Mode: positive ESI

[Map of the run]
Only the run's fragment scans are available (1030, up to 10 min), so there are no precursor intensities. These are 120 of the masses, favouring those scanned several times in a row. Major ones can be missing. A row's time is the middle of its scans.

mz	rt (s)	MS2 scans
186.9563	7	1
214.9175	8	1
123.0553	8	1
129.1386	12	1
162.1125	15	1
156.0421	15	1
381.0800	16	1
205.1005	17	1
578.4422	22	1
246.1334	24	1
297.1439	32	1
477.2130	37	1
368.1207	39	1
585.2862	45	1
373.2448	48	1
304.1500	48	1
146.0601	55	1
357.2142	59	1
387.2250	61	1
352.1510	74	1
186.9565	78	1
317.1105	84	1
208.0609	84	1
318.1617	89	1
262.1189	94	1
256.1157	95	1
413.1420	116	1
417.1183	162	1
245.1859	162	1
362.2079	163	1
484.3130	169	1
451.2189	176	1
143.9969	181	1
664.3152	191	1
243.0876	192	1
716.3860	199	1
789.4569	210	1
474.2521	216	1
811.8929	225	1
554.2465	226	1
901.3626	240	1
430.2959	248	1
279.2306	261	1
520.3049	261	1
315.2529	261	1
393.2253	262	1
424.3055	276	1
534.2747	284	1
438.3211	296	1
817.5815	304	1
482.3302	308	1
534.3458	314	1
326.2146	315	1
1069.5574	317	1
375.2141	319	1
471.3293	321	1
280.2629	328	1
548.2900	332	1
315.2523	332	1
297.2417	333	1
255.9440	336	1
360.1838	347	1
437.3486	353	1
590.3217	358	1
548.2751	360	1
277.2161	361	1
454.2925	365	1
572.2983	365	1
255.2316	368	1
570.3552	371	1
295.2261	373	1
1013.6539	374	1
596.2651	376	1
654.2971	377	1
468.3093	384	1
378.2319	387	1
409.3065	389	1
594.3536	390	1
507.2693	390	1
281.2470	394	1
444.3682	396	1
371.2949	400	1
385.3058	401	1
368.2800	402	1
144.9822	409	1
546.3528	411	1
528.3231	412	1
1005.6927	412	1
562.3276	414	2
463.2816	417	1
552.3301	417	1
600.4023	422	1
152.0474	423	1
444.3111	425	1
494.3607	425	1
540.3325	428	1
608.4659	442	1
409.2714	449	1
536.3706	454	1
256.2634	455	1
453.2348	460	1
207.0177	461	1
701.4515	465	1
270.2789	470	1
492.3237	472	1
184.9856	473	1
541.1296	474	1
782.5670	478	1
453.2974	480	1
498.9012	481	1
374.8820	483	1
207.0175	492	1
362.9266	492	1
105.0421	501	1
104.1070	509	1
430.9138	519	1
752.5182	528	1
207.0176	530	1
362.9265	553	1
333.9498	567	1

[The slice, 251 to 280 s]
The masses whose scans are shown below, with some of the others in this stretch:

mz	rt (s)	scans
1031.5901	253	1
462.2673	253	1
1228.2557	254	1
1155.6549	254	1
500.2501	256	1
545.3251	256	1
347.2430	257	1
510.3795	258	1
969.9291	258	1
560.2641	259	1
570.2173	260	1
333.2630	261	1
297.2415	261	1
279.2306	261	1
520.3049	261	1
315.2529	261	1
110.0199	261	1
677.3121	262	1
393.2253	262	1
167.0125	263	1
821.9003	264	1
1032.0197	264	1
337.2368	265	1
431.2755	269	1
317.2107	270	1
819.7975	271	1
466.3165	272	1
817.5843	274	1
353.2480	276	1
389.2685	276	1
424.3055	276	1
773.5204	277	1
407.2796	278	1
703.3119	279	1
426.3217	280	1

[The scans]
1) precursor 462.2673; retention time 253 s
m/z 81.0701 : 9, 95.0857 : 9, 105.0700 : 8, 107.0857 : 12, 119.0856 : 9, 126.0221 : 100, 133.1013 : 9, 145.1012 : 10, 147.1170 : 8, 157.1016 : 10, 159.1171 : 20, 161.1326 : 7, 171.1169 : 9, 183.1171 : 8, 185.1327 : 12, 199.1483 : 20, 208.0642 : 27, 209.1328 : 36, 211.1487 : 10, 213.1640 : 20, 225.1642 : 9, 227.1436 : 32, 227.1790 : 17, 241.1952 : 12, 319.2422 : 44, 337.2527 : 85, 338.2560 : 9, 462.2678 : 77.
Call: Best ion formula, uncertain: C26H40NO4S+.
Peak formulas, by exact mass:
- m/z 462.2678 C26H40NO4S+ (precursor)
- m/z 337.2527 C24H33O+
- m/z 319.2422 C24H31+
- m/z 241.1952 C18H25+
- m/z 227.1790 C17H23+
- m/z 227.1436 C16H19O+
- m/z 225.1642 C17H21+
- m/z 213.1640 C16H21+
- m/z 211.1487 C16H19+
- m/z 209.1328 C16H17+
- m/z 208.0642 C7H14NO4S+
- m/z 199.1483 C15H19+
- m/z 185.1327 C14H17+
- m/z 183.1171 C14H15+
- m/z 171.1169 C13H15+
- m/z 161.1326 C12H17+
- m/z 159.1171 C12H15+
- m/z 157.1016 C12H13+
- m/z 147.1170 C11H15+
- m/z 145.1012 C11H13+
- m/z 133.1013 C10H13+
- m/z 126.0221 C2H8NO3S+
- m/z 119.0856 C9H11+
- m/z 107.0857 C8H11+
- m/z 105.0700 C8H9+
- m/z 95.0857 C7H11+
- m/z 81.0701 C6H9+

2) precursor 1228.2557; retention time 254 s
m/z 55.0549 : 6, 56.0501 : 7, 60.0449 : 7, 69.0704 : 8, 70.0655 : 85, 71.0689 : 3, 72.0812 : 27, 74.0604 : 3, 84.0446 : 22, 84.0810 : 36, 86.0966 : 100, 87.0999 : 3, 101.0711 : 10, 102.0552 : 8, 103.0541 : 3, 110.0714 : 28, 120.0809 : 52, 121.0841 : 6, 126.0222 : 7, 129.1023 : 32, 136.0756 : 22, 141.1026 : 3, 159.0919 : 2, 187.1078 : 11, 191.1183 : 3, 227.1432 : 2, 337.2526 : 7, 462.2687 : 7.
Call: Fragments with one fitting formula: 136.0756 C8H10NO+, 129.1023 C6H13N2O+, 120.0809 C8H10N+, 110.0714 C5H8N3+, 102.0552 C4H8NO2+, 101.0711 C4H9N2O+, 86.0966 C5H12N+, 84.0810 C5H10N+, 84.0446 C4H6NO+, 72.0812 C4H10N+, 70.0655 C4H8N+, 69.0704 C5H9+, 60.0449 C2H6NO+, 56.0501 C3H6N+, 55.0549 C4H7+. Possible markers: 136.0756 (tyrosine immonium), 120.0809 (phenylalanine immonium), 110.0714 (histidine immonium).

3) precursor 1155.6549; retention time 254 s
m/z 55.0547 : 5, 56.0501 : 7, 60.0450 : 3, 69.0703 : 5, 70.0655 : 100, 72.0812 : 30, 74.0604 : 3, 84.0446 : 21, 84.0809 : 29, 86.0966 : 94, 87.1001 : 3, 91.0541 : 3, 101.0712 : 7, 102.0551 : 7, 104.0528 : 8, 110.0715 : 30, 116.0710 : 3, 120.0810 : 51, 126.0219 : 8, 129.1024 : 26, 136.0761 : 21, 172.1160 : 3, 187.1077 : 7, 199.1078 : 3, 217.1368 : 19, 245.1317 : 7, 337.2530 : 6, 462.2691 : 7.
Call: Fragments with one fitting formula: 136.0761 C8H10NO+, 129.1024 C6H13N2O+, 120.0810 C8H10N+, 110.0715 C5H8N3+, 102.0551 C4H8NO2+, 101.0712 C4H9N2O+, 86.0966 C5H12N+, 84.0809 C5H10N+, 84.0446 C4H6NO+, 72.0812 C4H10N+, 70.0655 C4H8N+, 69.0703 C5H9+, 56.0501 C3H6N+. Possible markers: 136.0761 (tyrosine immonium), 120.0810 (phenylalanine immonium), 110.0715 (histidine immonium).

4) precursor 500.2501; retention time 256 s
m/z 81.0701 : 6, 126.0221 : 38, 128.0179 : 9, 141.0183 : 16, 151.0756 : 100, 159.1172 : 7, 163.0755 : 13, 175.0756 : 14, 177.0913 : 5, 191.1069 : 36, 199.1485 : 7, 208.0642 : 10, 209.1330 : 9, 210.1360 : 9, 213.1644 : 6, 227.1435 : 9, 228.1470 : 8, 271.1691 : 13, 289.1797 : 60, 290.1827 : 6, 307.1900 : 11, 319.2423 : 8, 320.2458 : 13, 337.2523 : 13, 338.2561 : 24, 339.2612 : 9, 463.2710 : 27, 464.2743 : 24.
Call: C24H38NO10+; most likely C24H34O10 as [M+NH4]+. No structure assigned.
Peak formulas, by exact mass:
- m/z 307.1900 C18H27O4+
- m/z 289.1797 C18H25O3+
- m/z 271.1691 C18H23O2+
- m/z 227.1435 C16H19O+
- m/z 213.1644 C16H21+
- m/z 209.1330 C16H17+
- m/z 199.1485 C15H19+
- m/z 191.1069 C12H15O2+
- m/z 177.0913 C11H13O2+
- m/z 175.0756 C11H11O2+
- m/z 163.0755 C10H11O2+
- m/z 159.1172 C12H15+
- m/z 151.0756 C9H11O2+
- m/z 141.0183 C6H5O4+
- m/z 81.0701 C6H9+

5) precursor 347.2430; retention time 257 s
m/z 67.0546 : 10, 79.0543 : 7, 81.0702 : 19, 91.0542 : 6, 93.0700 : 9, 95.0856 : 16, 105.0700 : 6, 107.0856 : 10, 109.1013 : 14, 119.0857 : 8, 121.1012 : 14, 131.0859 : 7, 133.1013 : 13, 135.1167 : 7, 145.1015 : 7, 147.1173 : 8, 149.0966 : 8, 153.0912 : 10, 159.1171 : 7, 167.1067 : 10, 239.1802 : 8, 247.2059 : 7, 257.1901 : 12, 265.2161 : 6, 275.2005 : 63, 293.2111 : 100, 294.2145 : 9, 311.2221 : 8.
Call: C18H35O6+; most likely C18H34O6 as [M+H]+. No structure assigned. Class: Fatty Acyls.
Peak formulas, by exact mass:
- m/z 311.2221 C18H31O4+ loss of 2 H2O
- m/z 293.2111 C18H29O3+ loss of 3 H2O
- m/z 275.2005 C18H27O2+
- m/z 265.2161 C17H29O2+
- m/z 257.1901 C18H25O+
- m/z 247.2059 C17H27O+
- m/z 167.1067 C10H15O2+
- m/z 159.1171 C12H15+
- m/z 153.0912 C9H13O2+
- m/z 149.0966 C10H13O+
- m/z 147.1173 C11H15+
- m/z 145.1015 C11H13+
- m/z 135.1167 C10H15+
- m/z 133.1013 C10H13+
- m/z 131.0859 C10H11+
- m/z 121.1012 C9H13+
- m/z 119.0857 C9H11+
- m/z 109.1013 C8H13+
- m/z 107.0856 C8H11+
- m/z 105.0700 C8H9+
- m/z 95.0856 C7H11+
- m/z 93.0700 C7H9+
- m/z 91.0542 C7H7+
- m/z 81.0702 C6H9+
- m/z 79.0543 C6H7+
- m/z 67.0546 C5H7+

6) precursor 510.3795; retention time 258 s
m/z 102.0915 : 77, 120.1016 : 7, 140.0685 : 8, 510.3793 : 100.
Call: Formula candidates: C29H52NO6+ 0.75. If C29H52NO6+: fragments: 120.1016 C5H14NO2+, 102.0915 C5H12NO+.

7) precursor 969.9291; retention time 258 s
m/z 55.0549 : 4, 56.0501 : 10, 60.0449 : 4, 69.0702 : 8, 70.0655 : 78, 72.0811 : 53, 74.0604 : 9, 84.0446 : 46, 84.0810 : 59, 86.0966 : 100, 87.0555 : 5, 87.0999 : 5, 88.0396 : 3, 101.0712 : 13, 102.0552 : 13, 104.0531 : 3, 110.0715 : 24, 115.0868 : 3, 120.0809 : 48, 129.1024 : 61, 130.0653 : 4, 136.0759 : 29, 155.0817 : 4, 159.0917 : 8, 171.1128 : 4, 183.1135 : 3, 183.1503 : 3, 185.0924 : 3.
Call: Fragments with one fitting formula: 159.0917 C10H11N2+, 136.0759 C8H10NO+, 129.1024 C6H13N2O+, 120.0809 C8H10N+, 110.0715 C5H8N3+, 102.0552 C4H8NO2+, 101.0712 C4H9N2O+, 86.0966 C5H12N+, 84.0810 C5H10N+, 84.0446 C4H6NO+, 74.0604 C3H8NO+, 72.0811 C4H10N+, 70.0655 C4H8N+, 69.0702 C5H9+, 56.0501 C3H6N+. Possible markers: 136.0759 (tyrosine immonium), 120.0809 (phenylalanine immonium), 110.0715 (histidine immonium).

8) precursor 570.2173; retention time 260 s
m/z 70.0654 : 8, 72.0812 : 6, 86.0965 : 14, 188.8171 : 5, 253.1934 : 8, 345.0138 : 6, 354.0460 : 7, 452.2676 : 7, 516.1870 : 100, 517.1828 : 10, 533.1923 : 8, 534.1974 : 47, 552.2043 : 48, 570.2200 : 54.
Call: Neutral losses: 2 H2O to 534.1974, 3 H2O to 516.1870. Fragments with one fitting formula: 86.0965 C5H12N+, 72.0812 C4H10N+, 70.0654 C4H8N+.

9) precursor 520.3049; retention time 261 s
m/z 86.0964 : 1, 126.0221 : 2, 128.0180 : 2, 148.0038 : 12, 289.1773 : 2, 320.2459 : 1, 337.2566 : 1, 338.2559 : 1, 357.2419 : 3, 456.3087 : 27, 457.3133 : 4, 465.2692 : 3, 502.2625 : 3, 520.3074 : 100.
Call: C27H47NNaO5S+; most likely C27H47NO5S as [M+Na]+. No structure assigned. Class: Steroids and steroid derivatives.
Peak formulas, by exact mass:
- m/z 520.3074 C27H47NNaO5S+ (precursor)
- m/z 465.2692 C26H41O5S+
- m/z 456.3087 C26H43NNaO4+ loss of CH4OS
- m/z 357.2419 C21H34NaO3+
- m/z 289.1773 C16H26NaO3+
- m/z 126.0221 C2H8NO3S+

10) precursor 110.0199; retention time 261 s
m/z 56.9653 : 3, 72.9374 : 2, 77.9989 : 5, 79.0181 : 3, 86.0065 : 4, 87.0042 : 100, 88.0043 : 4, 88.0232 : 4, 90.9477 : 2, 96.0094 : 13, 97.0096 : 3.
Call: Likely inorganic or metal-containing ion. This scan alone may not settle the call.

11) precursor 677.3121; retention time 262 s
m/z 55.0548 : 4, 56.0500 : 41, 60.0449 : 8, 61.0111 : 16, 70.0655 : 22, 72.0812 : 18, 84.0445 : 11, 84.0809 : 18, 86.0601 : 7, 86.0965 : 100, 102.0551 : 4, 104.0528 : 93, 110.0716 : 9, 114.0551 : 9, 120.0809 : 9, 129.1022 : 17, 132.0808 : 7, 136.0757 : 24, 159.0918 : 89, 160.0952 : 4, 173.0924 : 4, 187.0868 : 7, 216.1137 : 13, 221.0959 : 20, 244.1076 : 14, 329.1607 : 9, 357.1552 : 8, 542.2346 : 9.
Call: Fragments with one fitting formula: 159.0918 C10H11N2+, 136.0757 C8H10NO+, 132.0808 C9H10N+, 129.1022 C6H13N2O+, 120.0809 C8H10N+, 114.0551 C5H8NO2+, 110.0716 C5H8N3+, 86.0965 C5H12N+, 86.0601 C4H8NO+, 84.0809 C5H10N+, 84.0445 C4H6NO+, 72.0812 C4H10N+, 70.0655 C4H8N+, 60.0449 C2H6NO+, 56.0500 C3H6N+. Possible markers: 159.0918 (tryptophan immonium), 136.0757 (tyrosine immonium), 86.0965 (leucine or isoleucine immonium).

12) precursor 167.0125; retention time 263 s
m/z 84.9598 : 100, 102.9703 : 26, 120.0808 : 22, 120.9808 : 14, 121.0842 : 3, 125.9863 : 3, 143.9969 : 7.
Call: Likely calcium adduct ion: CaC5H7N2O2+.

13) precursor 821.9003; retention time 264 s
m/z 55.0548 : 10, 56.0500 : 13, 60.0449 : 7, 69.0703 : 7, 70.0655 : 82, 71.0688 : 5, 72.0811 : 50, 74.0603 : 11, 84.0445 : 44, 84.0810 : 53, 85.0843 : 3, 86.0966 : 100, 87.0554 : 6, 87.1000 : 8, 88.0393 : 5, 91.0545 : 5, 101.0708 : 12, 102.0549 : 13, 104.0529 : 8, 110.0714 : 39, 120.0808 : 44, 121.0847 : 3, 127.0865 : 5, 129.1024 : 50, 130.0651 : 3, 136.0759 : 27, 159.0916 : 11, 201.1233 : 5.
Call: Fragments with one fitting formula: 159.0916 C10H11N2+, 136.0759 C8H10NO+, 129.1024 C6H13N2O+, 120.0808 C8H10N+, 110.0714 C5H8N3+, 102.0549 C4H8NO2+, 101.0708 C4H9N2O+, 87.0554 C3H7N2O+, 86.0966 C5H12N+, 84.0810 C5H10N+, 84.0445 C4H6NO+, 74.0603 C3H8NO+, 72.0811 C4H10N+, 70.0655 C4H8N+, 69.0703 C5H9+, 60.0449 C2H6NO+, 56.0500 C3H6N+, 55.0548 C4H7+. Possible markers: 136.0759 (tyrosine immonium), 120.0808 (phenylalanine immonium), 110.0714 (histidine immonium).

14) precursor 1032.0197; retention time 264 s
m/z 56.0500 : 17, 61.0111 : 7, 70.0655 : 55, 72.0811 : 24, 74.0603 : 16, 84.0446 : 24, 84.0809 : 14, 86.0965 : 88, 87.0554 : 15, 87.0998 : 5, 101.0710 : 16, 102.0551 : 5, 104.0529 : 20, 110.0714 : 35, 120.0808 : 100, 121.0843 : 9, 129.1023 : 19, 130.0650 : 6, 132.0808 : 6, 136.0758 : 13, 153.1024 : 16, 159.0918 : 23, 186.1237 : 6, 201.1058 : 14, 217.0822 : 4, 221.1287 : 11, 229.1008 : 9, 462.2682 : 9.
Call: Fragments with one fitting formula: 159.0918 C10H11N2+, 153.1024 C8H13N2O+, 136.0758 C8H10NO+, 132.0808 C9H10N+, 130.0650 C9H8N+, 129.1023 C6H13N2O+, 120.0808 C8H10N+, 110.0714 C5H8N3+, 101.0710 C4H9N2O+, 87.0554 C3H7N2O+, 86.0965 C5H12N+, 84.0809 C5H10N+, 84.0446 C4H6NO+, 74.0603 C3H8NO+, 72.0811 C4H10N+, 70.0655 C4H8N+, 56.0500 C3H6N+. Possible markers: 159.0918 (tryptophan immonium), 120.0808 (phenylalanine immonium), 110.0714 (histidine immonium).

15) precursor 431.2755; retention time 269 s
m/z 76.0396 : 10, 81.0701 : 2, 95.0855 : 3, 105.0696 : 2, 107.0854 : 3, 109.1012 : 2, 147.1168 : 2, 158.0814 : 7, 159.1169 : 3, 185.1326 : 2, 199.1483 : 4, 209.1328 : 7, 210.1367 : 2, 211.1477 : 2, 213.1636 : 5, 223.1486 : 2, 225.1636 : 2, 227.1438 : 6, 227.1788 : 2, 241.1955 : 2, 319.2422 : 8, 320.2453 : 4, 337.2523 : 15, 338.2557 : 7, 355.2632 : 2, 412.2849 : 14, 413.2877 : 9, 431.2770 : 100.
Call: Tentatively cholic acid, CC(CCC(=O)O)C1CCC2C3C(O)CC4CC(O)CCC4(C)C3CC(O)C12C (C24H40O5, [M+Na]+).
Peak formulas, by exact mass:
- m/z 431.2770 C24H40NaO5+ (precursor)
- m/z 355.2632 C24H35O2+
- m/z 337.2523 C24H33O+
- m/z 241.1955 C18H25+
- m/z 227.1788 C17H23+
- m/z 227.1438 C16H19O+
- m/z 225.1636 C17H21+
- m/z 223.1486 C17H19+
- m/z 213.1636 C16H21+
- m/z 211.1477 C16H19+
- m/z 209.1328 C16H17+
- m/z 199.1483 C15H19+
- m/z 185.1326 C14H17+
- m/z 159.1169 C12H15+
- m/z 147.1168 C11H15+
- m/z 109.1012 C8H13+
- m/z 107.0854 C8H11+
- m/z 105.0696 C8H9+
- m/z 95.0855 C7H11+
- m/z 81.0701 C6H9+
Possible structures for C24H40O5 [M+Na]+ (probability):
- cholic acid, CC(CCC(=O)O)C1CCC2C3C(O)CC4CC(O)CCC4(C)C3CC(O)C12C (0.69)
- none of these (0.31)

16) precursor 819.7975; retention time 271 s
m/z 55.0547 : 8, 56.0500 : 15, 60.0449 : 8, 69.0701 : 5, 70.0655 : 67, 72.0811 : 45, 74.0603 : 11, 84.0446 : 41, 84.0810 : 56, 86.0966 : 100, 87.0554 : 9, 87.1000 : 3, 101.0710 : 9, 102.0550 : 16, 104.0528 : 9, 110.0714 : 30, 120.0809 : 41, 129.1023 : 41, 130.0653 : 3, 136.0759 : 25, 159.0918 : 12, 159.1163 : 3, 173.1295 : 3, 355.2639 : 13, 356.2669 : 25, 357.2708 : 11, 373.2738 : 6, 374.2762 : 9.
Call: Fragments with one fitting formula: 159.0918 C10H11N2+, 136.0759 C8H10NO+, 129.1023 C6H13N2O+, 120.0809 C8H10N+, 110.0714 C5H8N3+, 102.0550 C4H8NO2+, 101.0710 C4H9N2O+, 87.0554 C3H7N2O+, 86.0966 C5H12N+, 84.0810 C5H10N+, 84.0446 C4H6NO+, 74.0603 C3H8NO+, 72.0811 C4H10N+, 70.0655 C4H8N+, 69.0701 C5H9+, 60.0449 C2H6NO+, 56.0500 C3H6N+, 55.0547 C4H7+. Possible markers: 136.0759 (tyrosine immonium), 120.0809 (phenylalanine immonium), 110.0714 (histidine immonium).

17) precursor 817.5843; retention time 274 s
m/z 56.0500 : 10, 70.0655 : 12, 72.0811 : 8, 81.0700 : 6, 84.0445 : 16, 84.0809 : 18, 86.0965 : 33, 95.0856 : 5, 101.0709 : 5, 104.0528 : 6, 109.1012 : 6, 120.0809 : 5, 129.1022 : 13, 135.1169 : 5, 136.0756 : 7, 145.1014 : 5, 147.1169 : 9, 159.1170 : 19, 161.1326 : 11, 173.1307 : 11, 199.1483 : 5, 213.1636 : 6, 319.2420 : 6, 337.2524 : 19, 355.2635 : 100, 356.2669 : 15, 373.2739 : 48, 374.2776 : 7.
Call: Fragments with one fitting formula: 161.1326 C12H17+, 159.1170 C12H15+, 147.1169 C11H15+, 136.0756 C8H10NO+, 135.1169 C10H15+, 129.1022 C6H13N2O+, 120.0809 C8H10N+, 109.1012 C8H13+, 86.0965 C5H12N+, 84.0809 C5H10N+, 84.0445 C4H6NO+, 81.0700 C6H9+, 72.0811 C4H10N+, 70.0655 C4H8N+, 56.0500 C3H6N+. Possible markers: 86.0965 (leucine or isoleucine immonium), 84.0809 (lysine or pipecolate immonium), 84.0445 (glutamate or glutamine fragment).

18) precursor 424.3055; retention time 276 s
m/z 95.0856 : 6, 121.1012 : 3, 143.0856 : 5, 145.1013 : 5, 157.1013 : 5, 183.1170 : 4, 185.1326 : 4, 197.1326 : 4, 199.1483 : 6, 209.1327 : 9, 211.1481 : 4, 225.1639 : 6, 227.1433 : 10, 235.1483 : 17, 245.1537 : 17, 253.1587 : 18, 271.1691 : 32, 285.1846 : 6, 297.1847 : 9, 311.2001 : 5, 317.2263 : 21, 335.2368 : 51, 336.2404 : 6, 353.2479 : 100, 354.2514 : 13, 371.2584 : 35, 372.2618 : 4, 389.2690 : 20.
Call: Tentatively 7-Ketodeoxycholic acid, CC(CCC(=O)O)C1CCC2C3C(=O)CC4CC(O)CCC4(C)C3CC(O)C12C (C24H38O5, [M+NH4]+). Class: Steroids and steroid derivatives.
Peak formulas, by exact mass:
- m/z 389.2690 C24H37O4+ loss of H2O + NH3
- m/z 371.2584 C24H35O3+ loss of 2 H2O + NH3
- m/z 353.2479 C24H33O2+
- m/z 335.2368 C24H31O+
- m/z 311.2001 C21H27O2+
- m/z 227.1433 C16H19O+
- m/z 225.1639 C17H21+
- m/z 209.1327 C16H17+
- m/z 199.1483 C15H19+
- m/z 197.1326 C15H17+
- m/z 185.1326 C14H17+
- m/z 183.1170 C14H15+
- m/z 157.1013 C12H13+
- m/z 145.1013 C11H13+
- m/z 143.0856 C11H11+
- m/z 95.0856 C7H11+
Possible structures for C24H38O5 [M+NH4]+ (probability):
- 7-Ketodeoxycholic acid, CC(CCC(=O)O)C1CCC2C3C(=O)CC4CC(O)CCC4(C)C3CC(O)C12C (0.67)
- none of these (0.33)

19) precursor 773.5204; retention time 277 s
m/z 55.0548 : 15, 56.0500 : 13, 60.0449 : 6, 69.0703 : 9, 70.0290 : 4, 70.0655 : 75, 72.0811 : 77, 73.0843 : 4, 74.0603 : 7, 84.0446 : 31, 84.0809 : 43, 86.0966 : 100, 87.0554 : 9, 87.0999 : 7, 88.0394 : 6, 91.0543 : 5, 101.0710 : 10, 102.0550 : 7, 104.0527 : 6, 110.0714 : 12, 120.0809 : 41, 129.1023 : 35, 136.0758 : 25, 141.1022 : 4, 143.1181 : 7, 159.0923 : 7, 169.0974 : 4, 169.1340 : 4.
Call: Fragments with one fitting formula: 159.0923 C10H11N2+, 143.1181 C7H15N2O+, 136.0758 C8H10NO+, 129.1023 C6H13N2O+, 120.0809 C8H10N+, 110.0714 C5H8N3+, 102.0550 C4H8NO2+, 101.0710 C4H9N2O+, 91.0543 C7H7+, 88.0394 C3H6NO2+, 87.0554 C3H7N2O+, 86.0966 C5H12N+, 84.0809 C5H10N+, 84.0446 C4H6NO+, 74.0603 C3H8NO+, 72.0811 C4H10N+, 70.0655 C4H8N+, 69.0703 C5H9+, 60.0449 C2H6NO+, 56.0500 C3H6N+, 55.0548 C4H7+. Possible markers: 136.0758 (tyrosine immonium), 120.0809 (phenylalanine immonium), 86.0966 (leucine or isoleucine immonium).

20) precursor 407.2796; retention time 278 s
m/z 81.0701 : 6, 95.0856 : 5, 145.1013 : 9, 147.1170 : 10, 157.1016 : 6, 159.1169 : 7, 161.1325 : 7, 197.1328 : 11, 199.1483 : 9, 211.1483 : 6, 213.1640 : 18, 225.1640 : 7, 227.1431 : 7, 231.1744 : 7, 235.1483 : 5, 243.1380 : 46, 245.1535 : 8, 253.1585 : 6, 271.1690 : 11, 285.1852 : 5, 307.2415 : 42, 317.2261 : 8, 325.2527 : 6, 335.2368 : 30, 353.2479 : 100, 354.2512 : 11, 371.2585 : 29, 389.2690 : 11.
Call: Appears at about the same time as scan 18, and together they fit one molecule, C24H38O5, as [M+NH4]+ there and [M+H]+ here. Going by this scan only: Neutral formula C24H38O5 ([M+H]+); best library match 3-alpha-7-beta-12-keto, SMILES CC(CCC(=O)O)C1CCC2C3C(O)CC4CC(O)CCC4(C)C3CC(=O)C12C. Compound class: Lipids and lipid-like molecules > Steroids and steroid derivatives.
Peak formulas, by exact mass:
- m/z 389.2690 C24H37O4+ loss of H2O
- m/z 371.2585 C24H35O3+ loss of 2 H2O
- m/z 353.2479 C24H33O2+ loss of 3 H2O
- m/z 335.2368 C24H31O+
- m/z 325.2527 C23H33O+
- m/z 317.2261 C24H29+
- m/z 307.2415 C23H31+
- m/z 245.1535 C16H21O2+
- m/z 231.1744 C16H23O+
- m/z 213.1640 C16H21+
- m/z 211.1483 C16H19+
- m/z 199.1483 C15H19+
- m/z 197.1328 C15H17+
- m/z 161.1325 C12H17+
- m/z 159.1169 C12H15+
- m/z 157.1016 C12H13+
- m/z 147.1170 C11H15+
- m/z 145.1013 C11H13+
- m/z 95.0856 C7H11+
- m/z 81.0701 C6H9+

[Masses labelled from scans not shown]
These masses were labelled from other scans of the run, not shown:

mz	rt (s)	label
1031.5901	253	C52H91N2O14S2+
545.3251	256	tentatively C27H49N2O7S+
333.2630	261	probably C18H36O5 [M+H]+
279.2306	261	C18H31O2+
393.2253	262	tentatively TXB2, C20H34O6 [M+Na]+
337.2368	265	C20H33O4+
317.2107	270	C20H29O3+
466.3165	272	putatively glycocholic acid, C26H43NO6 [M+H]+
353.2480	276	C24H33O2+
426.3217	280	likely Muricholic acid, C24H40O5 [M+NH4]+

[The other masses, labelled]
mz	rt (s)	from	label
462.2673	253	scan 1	tentatively C26H40NO4S+
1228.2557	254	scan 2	unlabelled
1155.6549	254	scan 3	unlabelled
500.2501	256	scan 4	probably C24H34O10 [M+NH4]+
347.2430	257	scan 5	probably C18H34O6 [M+H]+
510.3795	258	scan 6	unlabelled
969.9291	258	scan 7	unlabelled
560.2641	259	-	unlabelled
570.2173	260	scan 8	unlabelled
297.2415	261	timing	probably [M+H-2H2O]+ of the molecule that gives 333.2630 (C18H36O5)
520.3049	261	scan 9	probably C27H47NO5S [M+Na]+
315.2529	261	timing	probably [M+H-H2O]+ of the molecule that gives 333.2630 (C18H36O5)
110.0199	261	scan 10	probably an inorganic or metal-containing ion
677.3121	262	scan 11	unlabelled
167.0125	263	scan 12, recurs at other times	probably a calcium adduct ion (perhaps background, or a peak's tail)
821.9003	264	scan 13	unlabelled
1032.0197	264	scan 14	unlabelled
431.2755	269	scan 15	tentatively cholic acid, C24H40O5 [M+Na]+
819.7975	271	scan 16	unlabelled
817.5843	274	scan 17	unlabelled
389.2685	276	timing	probably [M+H-H2O]+ of the molecule that gives 407.2796 (putatively 3-alpha-7-beta-12-keto)
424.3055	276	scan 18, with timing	tentatively 7-Ketodeoxycholic acid, C24H38O5 [M+NH4]+, though it may just be [M+NH4]+ of the molecule that gives 407.2796 (putatively 3-alpha-7-beta-12-keto)
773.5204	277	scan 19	unlabelled
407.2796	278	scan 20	putatively 3-alpha-7-beta-12-keto, C24H38O5 [M+H]+
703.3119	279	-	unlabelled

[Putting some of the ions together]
- At 261 s, 3 masses probably come from one molecule, C18H36O5: 333.2630 [M+H]+, 315.2529 [M+H-H2O]+ and 297.2415 [M+H-2H2O]+.
- At 278 s, 2 masses probably come from one molecule, putatively 3-alpha-7-beta-12-keto (C24H38O5): 407.2796 [M+H]+ and 389.2685 [M+H-H2O]+.